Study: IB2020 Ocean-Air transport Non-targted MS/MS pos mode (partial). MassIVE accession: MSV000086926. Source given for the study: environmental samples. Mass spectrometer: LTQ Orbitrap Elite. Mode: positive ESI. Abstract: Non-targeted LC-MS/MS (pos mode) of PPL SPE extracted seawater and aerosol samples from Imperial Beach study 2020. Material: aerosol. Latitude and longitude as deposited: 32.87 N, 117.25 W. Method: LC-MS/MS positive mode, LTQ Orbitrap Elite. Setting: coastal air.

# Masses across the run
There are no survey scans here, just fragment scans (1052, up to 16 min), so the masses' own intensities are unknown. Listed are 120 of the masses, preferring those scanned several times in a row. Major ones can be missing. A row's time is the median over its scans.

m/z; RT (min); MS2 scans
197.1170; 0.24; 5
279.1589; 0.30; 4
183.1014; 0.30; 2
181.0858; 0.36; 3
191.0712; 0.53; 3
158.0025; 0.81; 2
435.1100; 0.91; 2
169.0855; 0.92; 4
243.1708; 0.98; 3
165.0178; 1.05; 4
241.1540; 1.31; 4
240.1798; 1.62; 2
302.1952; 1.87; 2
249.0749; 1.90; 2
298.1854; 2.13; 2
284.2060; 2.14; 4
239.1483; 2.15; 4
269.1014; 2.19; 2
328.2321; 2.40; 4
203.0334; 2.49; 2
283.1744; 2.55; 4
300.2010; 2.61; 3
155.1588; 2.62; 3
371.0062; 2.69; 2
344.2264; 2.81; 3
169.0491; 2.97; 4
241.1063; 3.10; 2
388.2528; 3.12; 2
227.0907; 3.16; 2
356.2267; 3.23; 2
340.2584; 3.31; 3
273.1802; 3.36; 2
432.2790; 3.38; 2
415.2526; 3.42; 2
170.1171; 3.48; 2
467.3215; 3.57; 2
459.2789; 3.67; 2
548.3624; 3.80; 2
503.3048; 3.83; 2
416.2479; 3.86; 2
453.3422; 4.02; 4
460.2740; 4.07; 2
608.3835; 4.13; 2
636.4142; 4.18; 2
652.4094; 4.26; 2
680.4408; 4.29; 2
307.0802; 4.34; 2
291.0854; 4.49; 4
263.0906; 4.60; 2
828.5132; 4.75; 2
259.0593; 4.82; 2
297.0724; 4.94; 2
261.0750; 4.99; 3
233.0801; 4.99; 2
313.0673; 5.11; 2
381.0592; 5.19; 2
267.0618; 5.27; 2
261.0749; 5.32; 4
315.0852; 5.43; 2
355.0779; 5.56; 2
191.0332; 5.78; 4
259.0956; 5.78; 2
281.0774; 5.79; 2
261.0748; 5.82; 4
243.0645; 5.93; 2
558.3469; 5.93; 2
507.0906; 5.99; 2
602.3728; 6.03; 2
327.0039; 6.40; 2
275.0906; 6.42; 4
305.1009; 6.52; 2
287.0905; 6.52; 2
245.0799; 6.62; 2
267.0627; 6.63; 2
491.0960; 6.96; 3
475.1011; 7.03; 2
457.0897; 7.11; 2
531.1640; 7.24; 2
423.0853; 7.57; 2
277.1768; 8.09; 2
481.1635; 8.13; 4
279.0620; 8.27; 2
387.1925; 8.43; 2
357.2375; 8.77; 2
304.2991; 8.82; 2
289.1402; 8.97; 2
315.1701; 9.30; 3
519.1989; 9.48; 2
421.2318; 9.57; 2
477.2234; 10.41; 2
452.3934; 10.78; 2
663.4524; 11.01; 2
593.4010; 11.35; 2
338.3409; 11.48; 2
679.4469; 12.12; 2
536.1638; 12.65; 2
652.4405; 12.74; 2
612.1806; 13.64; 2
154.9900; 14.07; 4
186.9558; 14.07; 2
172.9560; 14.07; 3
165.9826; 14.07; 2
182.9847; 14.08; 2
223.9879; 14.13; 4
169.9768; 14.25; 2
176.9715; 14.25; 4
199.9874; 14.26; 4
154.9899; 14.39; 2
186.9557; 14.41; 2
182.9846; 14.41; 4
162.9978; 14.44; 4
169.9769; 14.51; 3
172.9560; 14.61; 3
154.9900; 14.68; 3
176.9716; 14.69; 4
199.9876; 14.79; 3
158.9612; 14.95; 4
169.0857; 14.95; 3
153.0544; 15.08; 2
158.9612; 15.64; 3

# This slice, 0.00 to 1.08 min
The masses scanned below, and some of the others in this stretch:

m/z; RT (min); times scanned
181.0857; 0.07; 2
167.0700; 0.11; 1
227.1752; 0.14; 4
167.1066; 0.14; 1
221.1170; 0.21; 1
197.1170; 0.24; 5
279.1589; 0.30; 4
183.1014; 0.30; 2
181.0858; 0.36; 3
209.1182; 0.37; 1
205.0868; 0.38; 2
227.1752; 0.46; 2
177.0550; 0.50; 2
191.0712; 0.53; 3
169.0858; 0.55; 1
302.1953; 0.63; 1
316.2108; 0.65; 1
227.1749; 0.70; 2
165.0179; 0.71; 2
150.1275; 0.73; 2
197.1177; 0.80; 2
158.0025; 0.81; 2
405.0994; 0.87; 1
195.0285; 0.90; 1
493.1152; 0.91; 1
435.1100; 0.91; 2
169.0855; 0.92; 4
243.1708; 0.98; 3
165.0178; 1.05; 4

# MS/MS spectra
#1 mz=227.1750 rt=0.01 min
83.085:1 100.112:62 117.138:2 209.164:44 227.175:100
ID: Likely formula C12H22N2O2 ([M+H]+, ion C12H23N2O2+). Confidence 0.84.
Possible structures for C12H22N2O2 [M+H]+ (probability):
1,8-diazacyclotetradecane-2,7-dione, O=C1CCCCC(=O)NCCCCCCN1: 0.38
none of these: 0.62
Assigned peaks:
100.112 = C6H14N+ loss of C6H9NO2
209.164 = C12H21N2O+ loss of H2O
227.175 = C12H23N2O2+ precursor

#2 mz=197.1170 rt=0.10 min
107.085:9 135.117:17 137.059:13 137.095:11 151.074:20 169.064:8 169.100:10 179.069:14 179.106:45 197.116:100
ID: [M+H]+ of C11H16O3; a weak lead is Loliolide, CC1(C)CC(O)CC2(C)OC(=O)C=C12 or something close to it. Confidence 0.51.
Possible structures for C11H16O3 [M+H]+ (probability):
Loliolide, CC1(C)CC(O)CC2(C)OC(=O)C=C12: 0.23
none of these: 0.77
Assigned peaks:
107.085 = C8H11+ loss of C3H6O3
135.117 = C10H15+ loss of CH2O3
137.059 = C8H9O2+ loss of C3H8O
137.095 = C9H13O+ loss of C2H4O2
151.074 = C9H11O2+ loss of C2H6O
179.106 = C11H15O2+ loss of H2O
197.116 = C11H17O3+ precursor

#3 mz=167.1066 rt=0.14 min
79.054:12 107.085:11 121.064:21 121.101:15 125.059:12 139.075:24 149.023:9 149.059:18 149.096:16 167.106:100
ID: Likely formula C10H14O2 ([M+H]+, ion C10H15O2+). Confidence 0.81.
Assigned peaks:
79.054 = C6H7+ loss of C4H8O2
107.085 = C8H11+ loss of C2H4O2
121.064 = C8H9O+ loss of C2H6O
121.101 = C9H13+ loss of CH2O2
125.059 = C7H9O2+ loss of C3H6
139.075 = C8H11O2+ loss of C2H4
149.096 = C10H13O+ loss of H2O
167.106 = C10H15O2+ precursor

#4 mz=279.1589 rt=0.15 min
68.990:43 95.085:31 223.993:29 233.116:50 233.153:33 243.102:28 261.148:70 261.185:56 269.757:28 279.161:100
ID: Ion formula probably C16H23O4+.

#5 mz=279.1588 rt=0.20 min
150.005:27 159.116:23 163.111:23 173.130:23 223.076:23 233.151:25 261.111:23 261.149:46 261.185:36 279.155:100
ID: Ion formula probably C16H23O4+.

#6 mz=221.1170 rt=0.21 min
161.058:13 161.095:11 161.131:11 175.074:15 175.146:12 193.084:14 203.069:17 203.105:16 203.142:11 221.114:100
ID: Losses from the precursor: H2O to 203.105, C2H4 to 193.084, C2H6O to 175.074, C2H4O2 to 161.095. By mass alone: 161.095 C11H13O+.

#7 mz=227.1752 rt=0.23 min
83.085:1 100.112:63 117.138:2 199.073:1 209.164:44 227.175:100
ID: Likely formula C12H22N2O2 ([M+H]+, ion C12H23N2O2+). Confidence 0.84.
Possible structures for C12H22N2O2 [M+H]+ (probability):
1,8-diazacyclotetradecane-2,7-dione, O=C1CCCCC(=O)NCCCCCCN1: 0.38
none of these: 0.62
Assigned peaks:
100.112 = C6H14N+ loss of C6H9NO2
209.164 = C12H21N2O+ loss of H2O
227.175 = C12H23N2O2+ precursor

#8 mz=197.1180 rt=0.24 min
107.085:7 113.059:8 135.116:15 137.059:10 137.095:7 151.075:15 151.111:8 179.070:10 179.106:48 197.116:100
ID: By mass alone: 151.111 C10H15O+, 137.095 C9H13O+, 137.059 C8H9O2+, 135.116 C10H15+, 113.059 C6H9O2+, 107.085 C8H11+.

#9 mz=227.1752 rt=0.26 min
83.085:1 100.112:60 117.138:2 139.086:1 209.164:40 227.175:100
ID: Likely formula C12H22N2O2 ([M+H]+, ion C12H23N2O2+). Confidence 0.84.
Possible structures for C12H22N2O2 [M+H]+ (probability):
1,8-diazacyclotetradecane-2,7-dione, O=C1CCCCC(=O)NCCCCCCN1: 0.38
none of these: 0.62
Assigned peaks:
100.112 = C6H14N+ loss of C6H9NO2
209.164 = C12H21N2O+ loss of H2O
227.175 = C12H23N2O2+ precursor

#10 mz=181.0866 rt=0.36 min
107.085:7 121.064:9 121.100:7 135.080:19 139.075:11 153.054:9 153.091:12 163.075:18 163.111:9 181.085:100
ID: Losses from the precursor: H2O to 163.075, CO to 153.091, C2H2O to 139.075, CH2O2 to 135.080. By mass alone: 153.091 C9H13O2+, 153.054 C8H9O3+, 139.075 C8H11O2+, 135.080 C9H11O+, 121.100 C9H13+, 121.064 C8H9O+, 107.085 C8H11+.

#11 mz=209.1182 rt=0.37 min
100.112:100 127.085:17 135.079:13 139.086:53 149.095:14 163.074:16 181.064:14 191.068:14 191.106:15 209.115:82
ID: No annotation.

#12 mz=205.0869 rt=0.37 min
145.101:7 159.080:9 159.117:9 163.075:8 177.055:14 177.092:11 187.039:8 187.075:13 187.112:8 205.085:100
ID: Losses from the precursor: H2O to 187.075, CO to 177.092, C2H4 to 177.055, CH2O2 to 159.080. By mass alone: 145.101 C11H13+.

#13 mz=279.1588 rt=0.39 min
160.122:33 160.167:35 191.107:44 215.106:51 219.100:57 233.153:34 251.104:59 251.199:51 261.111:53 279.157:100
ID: Ion formula C16H23O4+; adduct and structure open. A better scan would help confirm this.

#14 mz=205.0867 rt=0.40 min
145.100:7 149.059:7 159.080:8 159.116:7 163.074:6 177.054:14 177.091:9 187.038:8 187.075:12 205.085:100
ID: Losses from the precursor: CO to 177.091. By mass alone: 145.100 C11H13+.

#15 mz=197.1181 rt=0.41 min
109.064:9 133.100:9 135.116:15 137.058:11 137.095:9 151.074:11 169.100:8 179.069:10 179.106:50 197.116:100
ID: By mass alone: 137.095 C9H13O+, 135.116 C10H15+, 109.064 C7H9O+.

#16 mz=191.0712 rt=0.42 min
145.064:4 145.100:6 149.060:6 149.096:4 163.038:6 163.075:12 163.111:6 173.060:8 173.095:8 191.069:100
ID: Losses from the precursor: H2O to 173.060, C2H2O to 149.060. By mass alone: 145.064 C10H9O+.

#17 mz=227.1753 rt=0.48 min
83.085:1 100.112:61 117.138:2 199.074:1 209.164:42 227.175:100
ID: Likely formula C12H22N2O2 ([M+H]+, ion C12H23N2O2+). Confidence 0.84.
Possible structures for C12H22N2O2 [M+H]+ (probability):
1,8-diazacyclotetradecane-2,7-dione, O=C1CCCCC(=O)NCCCCCCN1: 0.38
none of these: 0.62
Assigned peaks:
100.112 = C6H14N+ loss of C6H9NO2
209.164 = C12H21N2O+ loss of H2O
227.175 = C12H23N2O2+ precursor

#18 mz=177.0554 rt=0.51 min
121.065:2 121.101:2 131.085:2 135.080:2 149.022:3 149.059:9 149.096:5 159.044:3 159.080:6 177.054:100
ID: Losses from the precursor: H2O to 159.044, CO to 149.059. By mass alone: 121.065 C8H9O+.

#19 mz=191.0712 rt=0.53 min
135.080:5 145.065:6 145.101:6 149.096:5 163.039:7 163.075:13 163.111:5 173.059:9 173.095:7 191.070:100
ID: Losses from the precursor: H2O to 173.059, CO to 163.075, CH2O2 to 145.065.

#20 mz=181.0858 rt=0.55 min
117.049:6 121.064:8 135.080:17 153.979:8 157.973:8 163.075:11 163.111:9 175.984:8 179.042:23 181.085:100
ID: Ion formula C10H13O3+; adduct and structure open.

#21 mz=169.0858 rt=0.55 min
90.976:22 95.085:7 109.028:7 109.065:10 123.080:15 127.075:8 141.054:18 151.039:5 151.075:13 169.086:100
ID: Likely formula C9H12O3 ([M+H]+, ion C9H13O3+). Confidence 0.85.
Assigned peaks:
95.085 = C7H11+ loss of C2H2O3
109.028 = C6H5O2+ loss of C3H8O
109.065 = C7H9O+ loss of C2H4O2
123.080 = C8H11O+ loss of CH2O2
127.075 = C7H11O2+ loss of C2H2O
141.054 = C7H9O3+ loss of C2H4
151.075 = C9H11O2+ loss of H2O
169.086 = C9H13O3+ precursor

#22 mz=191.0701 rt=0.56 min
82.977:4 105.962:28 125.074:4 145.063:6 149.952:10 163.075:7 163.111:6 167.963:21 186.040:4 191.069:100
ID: Ion formula probably C11H11O3+. A better scan would help confirm this.

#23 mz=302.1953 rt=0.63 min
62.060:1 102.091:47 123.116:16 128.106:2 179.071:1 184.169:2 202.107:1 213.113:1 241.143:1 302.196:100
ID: [M+H]+ of C15H27NO5; a weak lead is CC1(C)CC(OC(=O)CCC(=O)O)CC(C)(C)N1CCO or something close to it. Confidence 0.52.
Possible structures for C15H27NO5 [M+H]+ (probability):
CC1(C)CC(OC(=O)CCC(=O)O)CC(C)(C)N1CCO: 0.38
CC1(C)CC(O)CC(C)(C)N1CCOC(=O)CCC(=O)O: 0.05
CCON1C(C)(C)CC(OC(=O)CCC(=O)O)CC1(C)C: 0.04
CC(O)N1C(C)(C)CC(OC(=O)CCC(=O)O)CC1(C)C: 0.03
none of these: 0.50
Assigned peaks:
102.091 = C5H12NO+
123.116 = C9H15+ loss of C6H13NO5
128.106 = C7H14NO+ loss of C8H14O4
184.169 = C11H22NO+ loss of C4H6O4
302.196 = C15H28NO5+ precursor

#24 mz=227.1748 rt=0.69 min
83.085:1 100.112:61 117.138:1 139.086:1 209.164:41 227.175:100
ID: Ion formula C12H23N2O2+; adduct and structure open. Confidence 1.00.
Assigned peaks:
100.112 = C6H14N+ loss of C6H9NO2
209.164 = C12H21N2O+ loss of H2O
227.175 = C12H23N2O2+ precursor

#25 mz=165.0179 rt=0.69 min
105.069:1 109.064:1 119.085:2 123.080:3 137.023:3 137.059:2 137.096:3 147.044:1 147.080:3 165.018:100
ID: Losses from the precursor: CO to 137.023.

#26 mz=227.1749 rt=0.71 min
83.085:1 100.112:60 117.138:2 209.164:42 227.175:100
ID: Likely formula C12H22N2O2 ([M+H]+, ion C12H23N2O2+). Confidence 0.84.
Possible structures for C12H22N2O2 [M+H]+ (probability):
1,8-diazacyclotetradecane-2,7-dione, O=C1CCCCC(=O)NCCCCCCN1: 0.38
none of these: 0.62
Assigned peaks:
100.112 = C6H14N+ loss of C6H9NO2
209.164 = C12H21N2O+ loss of H2O
227.175 = C12H23N2O2+ precursor

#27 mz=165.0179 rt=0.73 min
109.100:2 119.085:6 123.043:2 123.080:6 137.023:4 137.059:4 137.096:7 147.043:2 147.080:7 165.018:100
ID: Losses from the precursor: CO to 137.023.

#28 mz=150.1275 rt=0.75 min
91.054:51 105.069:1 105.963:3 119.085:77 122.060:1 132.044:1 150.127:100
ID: Ion formula C10H16N+; adduct and structure open. Confidence 1.00. Likely class: Benzene and substituted derivatives.
Assigned peaks:
91.054 = C7H7+ loss of C3H9N
119.085 = C9H11+ loss of CH5N
150.127 = C10H16N+ precursor

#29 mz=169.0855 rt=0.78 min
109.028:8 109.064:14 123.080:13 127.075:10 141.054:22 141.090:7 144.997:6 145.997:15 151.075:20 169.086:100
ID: Likely formula C9H12O3 ([M+H]+, ion C9H13O3+). Confidence 0.79.
Assigned peaks:
109.028 = C6H5O2+ loss of C3H8O
109.064 = C7H9O+ loss of C2H4O2
123.080 = C8H11O+ loss of CH2O2
127.075 = C7H11O2+ loss of C2H2O
141.054 = C7H9O3+ loss of C2H4
141.090 = C8H13O2+ loss of CO
151.075 = C9H11O2+ loss of H2O
169.086 = C9H13O3+ precursor

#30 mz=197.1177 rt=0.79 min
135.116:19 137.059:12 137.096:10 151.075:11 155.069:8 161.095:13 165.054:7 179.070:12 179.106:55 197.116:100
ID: Losses from the precursor: 2 H2O to 161.095, C2H6O to 151.075, C2H4O2 to 137.096. By mass alone: 155.069 C8H11O3+, 151.075 C9H11O2+, 137.096 C9H13O+, 135.116 C10H15+.

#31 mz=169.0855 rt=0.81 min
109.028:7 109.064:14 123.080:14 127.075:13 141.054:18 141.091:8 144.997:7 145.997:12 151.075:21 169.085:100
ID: Likely formula C9H12O3 ([M+H]+, ion C9H13O3+). Confidence 0.79.
Assigned peaks:
109.028 = C6H5O2+ loss of C3H8O
109.064 = C7H9O+ loss of C2H4O2
123.080 = C8H11O+ loss of CH2O2
127.075 = C7H11O2+ loss of C2H2O
141.054 = C7H9O3+ loss of C2H4
141.091 = C8H13O2+ loss of CO
151.075 = C9H11O2+ loss of H2O
169.085 = C9H13O3+ precursor

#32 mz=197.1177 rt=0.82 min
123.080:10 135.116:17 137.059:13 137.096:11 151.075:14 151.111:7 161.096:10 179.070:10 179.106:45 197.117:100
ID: Tentatively Loliolide, CC1(C)CC(O)CC2(C)OC(=O)C=C12 (C11H16O3, [M+H]+). Confidence 0.58.
Possible structures for C11H16O3 [M+H]+ (probability):
Loliolide, CC1(C)CC(O)CC2(C)OC(=O)C=C12: 0.58
none of these: 0.42
Assigned peaks:
123.080 = C8H11O+ loss of C3H6O2
135.116 = C10H15+ loss of CH2O3
137.059 = C8H9O2+ loss of C3H8O
137.096 = C9H13O+ loss of C2H4O2
151.075 = C9H11O2+ loss of C2H6O
151.111 = C10H15O+ loss of CH2O2
161.096 = C11H13O+ loss of 2 H2O
179.106 = C11H15O2+ loss of H2O
197.117 = C11H17O3+ precursor

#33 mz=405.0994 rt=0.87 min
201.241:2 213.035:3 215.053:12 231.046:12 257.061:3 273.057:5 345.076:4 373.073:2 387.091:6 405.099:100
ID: Ion formula probably C14H22NaO12+. Confidence 0.78.
Assigned peaks:
215.053 = C7H12NaO6+ loss of C7H10O6
231.046 = C7H12NaO7+ loss of C7H10O5
257.061 = C9H14NaO7+ loss of C5H8O5
273.057 = C9H14NaO8+ loss of C5H8O4
373.073 = C13H18NaO11+ loss of CH4O
405.099 = C14H22NaO12+ precursor

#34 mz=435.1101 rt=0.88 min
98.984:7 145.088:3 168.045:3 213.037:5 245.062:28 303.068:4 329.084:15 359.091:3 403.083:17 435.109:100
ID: Ion formula probably C15H24NaO13+. Confidence 0.81.
Possible structures for C15H24O13 [M+Na]+ (probability):
COCC1OC(C(=O)O)C(OC2OC(C(=O)O)C(OC)C(O)C2O)C(O)C1O: 0.14
COC1OC(C(=O)O)C(OC2OC(C(=O)O)C(OC)C(O)C2O)C(OC)C1O: 0.04
COC1OC(C(=O)O)C(OCC2OC(C(=O)O)C(OC)C(O)C2O)C(O)C1O: 0.04
CCOC1OC(C(=O)O)C(OC2OC(C(=O)O)C(OC)C(O)C2O)C(O)C1O: 0.03
none of these: 0.75
Assigned peaks:
245.062 = C8H14NaO7+ loss of C7H10O6
303.068 = C10H16NaO9+ loss of C5H8O4
329.084 = C14H17O9+
403.083 = C14H20NaO12+ loss of CH4O
435.109 = C15H24NaO13+ precursor

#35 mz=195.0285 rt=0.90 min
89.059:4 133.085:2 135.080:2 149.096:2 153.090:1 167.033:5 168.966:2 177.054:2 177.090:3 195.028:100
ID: Ion formula probably C9H7O5+. The call may need more than this one scan.

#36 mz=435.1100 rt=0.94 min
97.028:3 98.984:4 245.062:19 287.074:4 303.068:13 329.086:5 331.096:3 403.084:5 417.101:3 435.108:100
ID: Likely formula C15H24O13 ([M+Na]+, ion C15H24NaO13+). Confidence 0.71. Likely class: Organooxygen compounds.
Assigned peaks:
97.028 = C5H5O2+
245.062 = C8H14NaO7+ loss of C7H10O6
287.074 = C12H15O8+
303.068 = C10H16NaO9+ loss of C5H8O4
329.086 = C14H17O9+
403.084 = C14H20NaO12+ loss of CH4O
435.108 = C15H24NaO13+ precursor

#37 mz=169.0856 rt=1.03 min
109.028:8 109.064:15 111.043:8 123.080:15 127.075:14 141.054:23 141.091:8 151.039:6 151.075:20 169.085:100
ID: Likely formula C9H12O3 ([M+H]+, ion C9H13O3+). Confidence 0.80.
Possible structures for C9H12O3 [M+H]+ (probability):
3-methyl-2-(3-oxobutyl)-2H-furan-5-one, CC(=O)CCC1OC(=O)C=C1C: 0.11
3,5-dimethyl-5-(2-oxopropyl)furan-2-one, CC(=O)CC1(C)C=C(C)C(=O)O1: 0.04
8-oxaspiro[4.5]decane-7,9-dione, O=C1CC2(CCCC2)CC(=O)O1: 0.03
none of these: 0.82
Assigned peaks:
109.028 = C6H5O2+ loss of C3H8O
109.064 = C7H9O+ loss of C2H4O2
111.043 = C6H7O2+ loss of C3H6O
123.080 = C8H11O+ loss of CH2O2
127.075 = C7H11O2+ loss of C2H2O
141.054 = C7H9O3+ loss of C2H4
141.091 = C8H13O2+ loss of CO
151.075 = C9H11O2+ loss of H2O
169.085 = C9H13O3+ precursor

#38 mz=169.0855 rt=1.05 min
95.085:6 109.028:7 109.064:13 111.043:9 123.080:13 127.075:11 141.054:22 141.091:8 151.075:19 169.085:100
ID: Likely formula C9H12O3 ([M+H]+, ion C9H13O3+). Confidence 0.80.
Possible structures for C9H12O3 [M+H]+ (probability):
3-methyl-2-(3-oxobutyl)-2H-furan-5-one, CC(=O)CCC1OC(=O)C=C1C: 0.11
3,5-dimethyl-5-(2-oxopropyl)furan-2-one, CC(=O)CC1(C)C=C(C)C(=O)O1: 0.04
8-oxaspiro[4.5]decane-7,9-dione, O=C1CC2(CCCC2)CC(=O)O1: 0.03
none of these: 0.82
Assigned peaks:
95.085 = C7H11+ loss of C2H2O3
109.028 = C6H5O2+ loss of C3H8O
109.064 = C7H9O+ loss of C2H4O2
111.043 = C6H7O2+ loss of C3H6O
123.080 = C8H11O+ loss of CH2O2
127.075 = C7H11O2+ loss of C2H2O
141.054 = C7H9O3+ loss of C2H4
141.091 = C8H13O2+ loss of CO
151.075 = C9H11O2+ loss of H2O
169.085 = C9H13O3+ precursor

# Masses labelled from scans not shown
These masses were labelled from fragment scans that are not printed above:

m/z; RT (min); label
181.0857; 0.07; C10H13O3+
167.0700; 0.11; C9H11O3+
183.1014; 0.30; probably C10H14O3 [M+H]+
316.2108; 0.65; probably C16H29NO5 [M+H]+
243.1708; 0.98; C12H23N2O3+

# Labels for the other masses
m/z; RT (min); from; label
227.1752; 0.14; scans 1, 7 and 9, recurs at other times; probably C12H22N2O2 [M+H]+ (perhaps background, or a peak's tail)
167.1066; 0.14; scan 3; probably C10H14O2 [M+H]+
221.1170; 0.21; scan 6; not assigned
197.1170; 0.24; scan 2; tentatively Loliolide or an isomer, C11H16O3 [M+H]+
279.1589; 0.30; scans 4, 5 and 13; tentatively C16H23O4+
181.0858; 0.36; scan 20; probably C10H13O3+
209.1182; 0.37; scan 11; not assigned
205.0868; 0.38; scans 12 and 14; not assigned
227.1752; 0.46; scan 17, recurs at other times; probably C12H22N2O2 [M+H]+ (perhaps background, or a peak's tail)
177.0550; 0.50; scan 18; not assigned
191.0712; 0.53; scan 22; tentatively C11H11O3+
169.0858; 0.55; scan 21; probably C9H12O3 [M+H]+
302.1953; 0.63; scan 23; tentatively CC1(C)CC(OC(=O)CCC(=O)O)CC(C)(C)N1CCO or an isomer, C15H27NO5 [M+H]+, usually a lab contaminant
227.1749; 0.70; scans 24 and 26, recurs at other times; probably C12H22N2O2 [M+H]+ (perhaps background, or a peak's tail)
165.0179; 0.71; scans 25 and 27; not assigned
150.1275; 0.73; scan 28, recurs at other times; C10H16N+ (perhaps background, or a peak's tail)
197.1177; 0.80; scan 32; tentatively Loliolide, C11H16O3 [M+H]+
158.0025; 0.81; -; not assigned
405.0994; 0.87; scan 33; tentatively C14H22NaO12+
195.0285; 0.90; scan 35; tentatively C9H7O5+
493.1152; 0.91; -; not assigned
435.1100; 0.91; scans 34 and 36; probably C15H24O13 [M+Na]+
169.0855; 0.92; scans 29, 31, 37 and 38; probably C9H12O3 [M+H]+
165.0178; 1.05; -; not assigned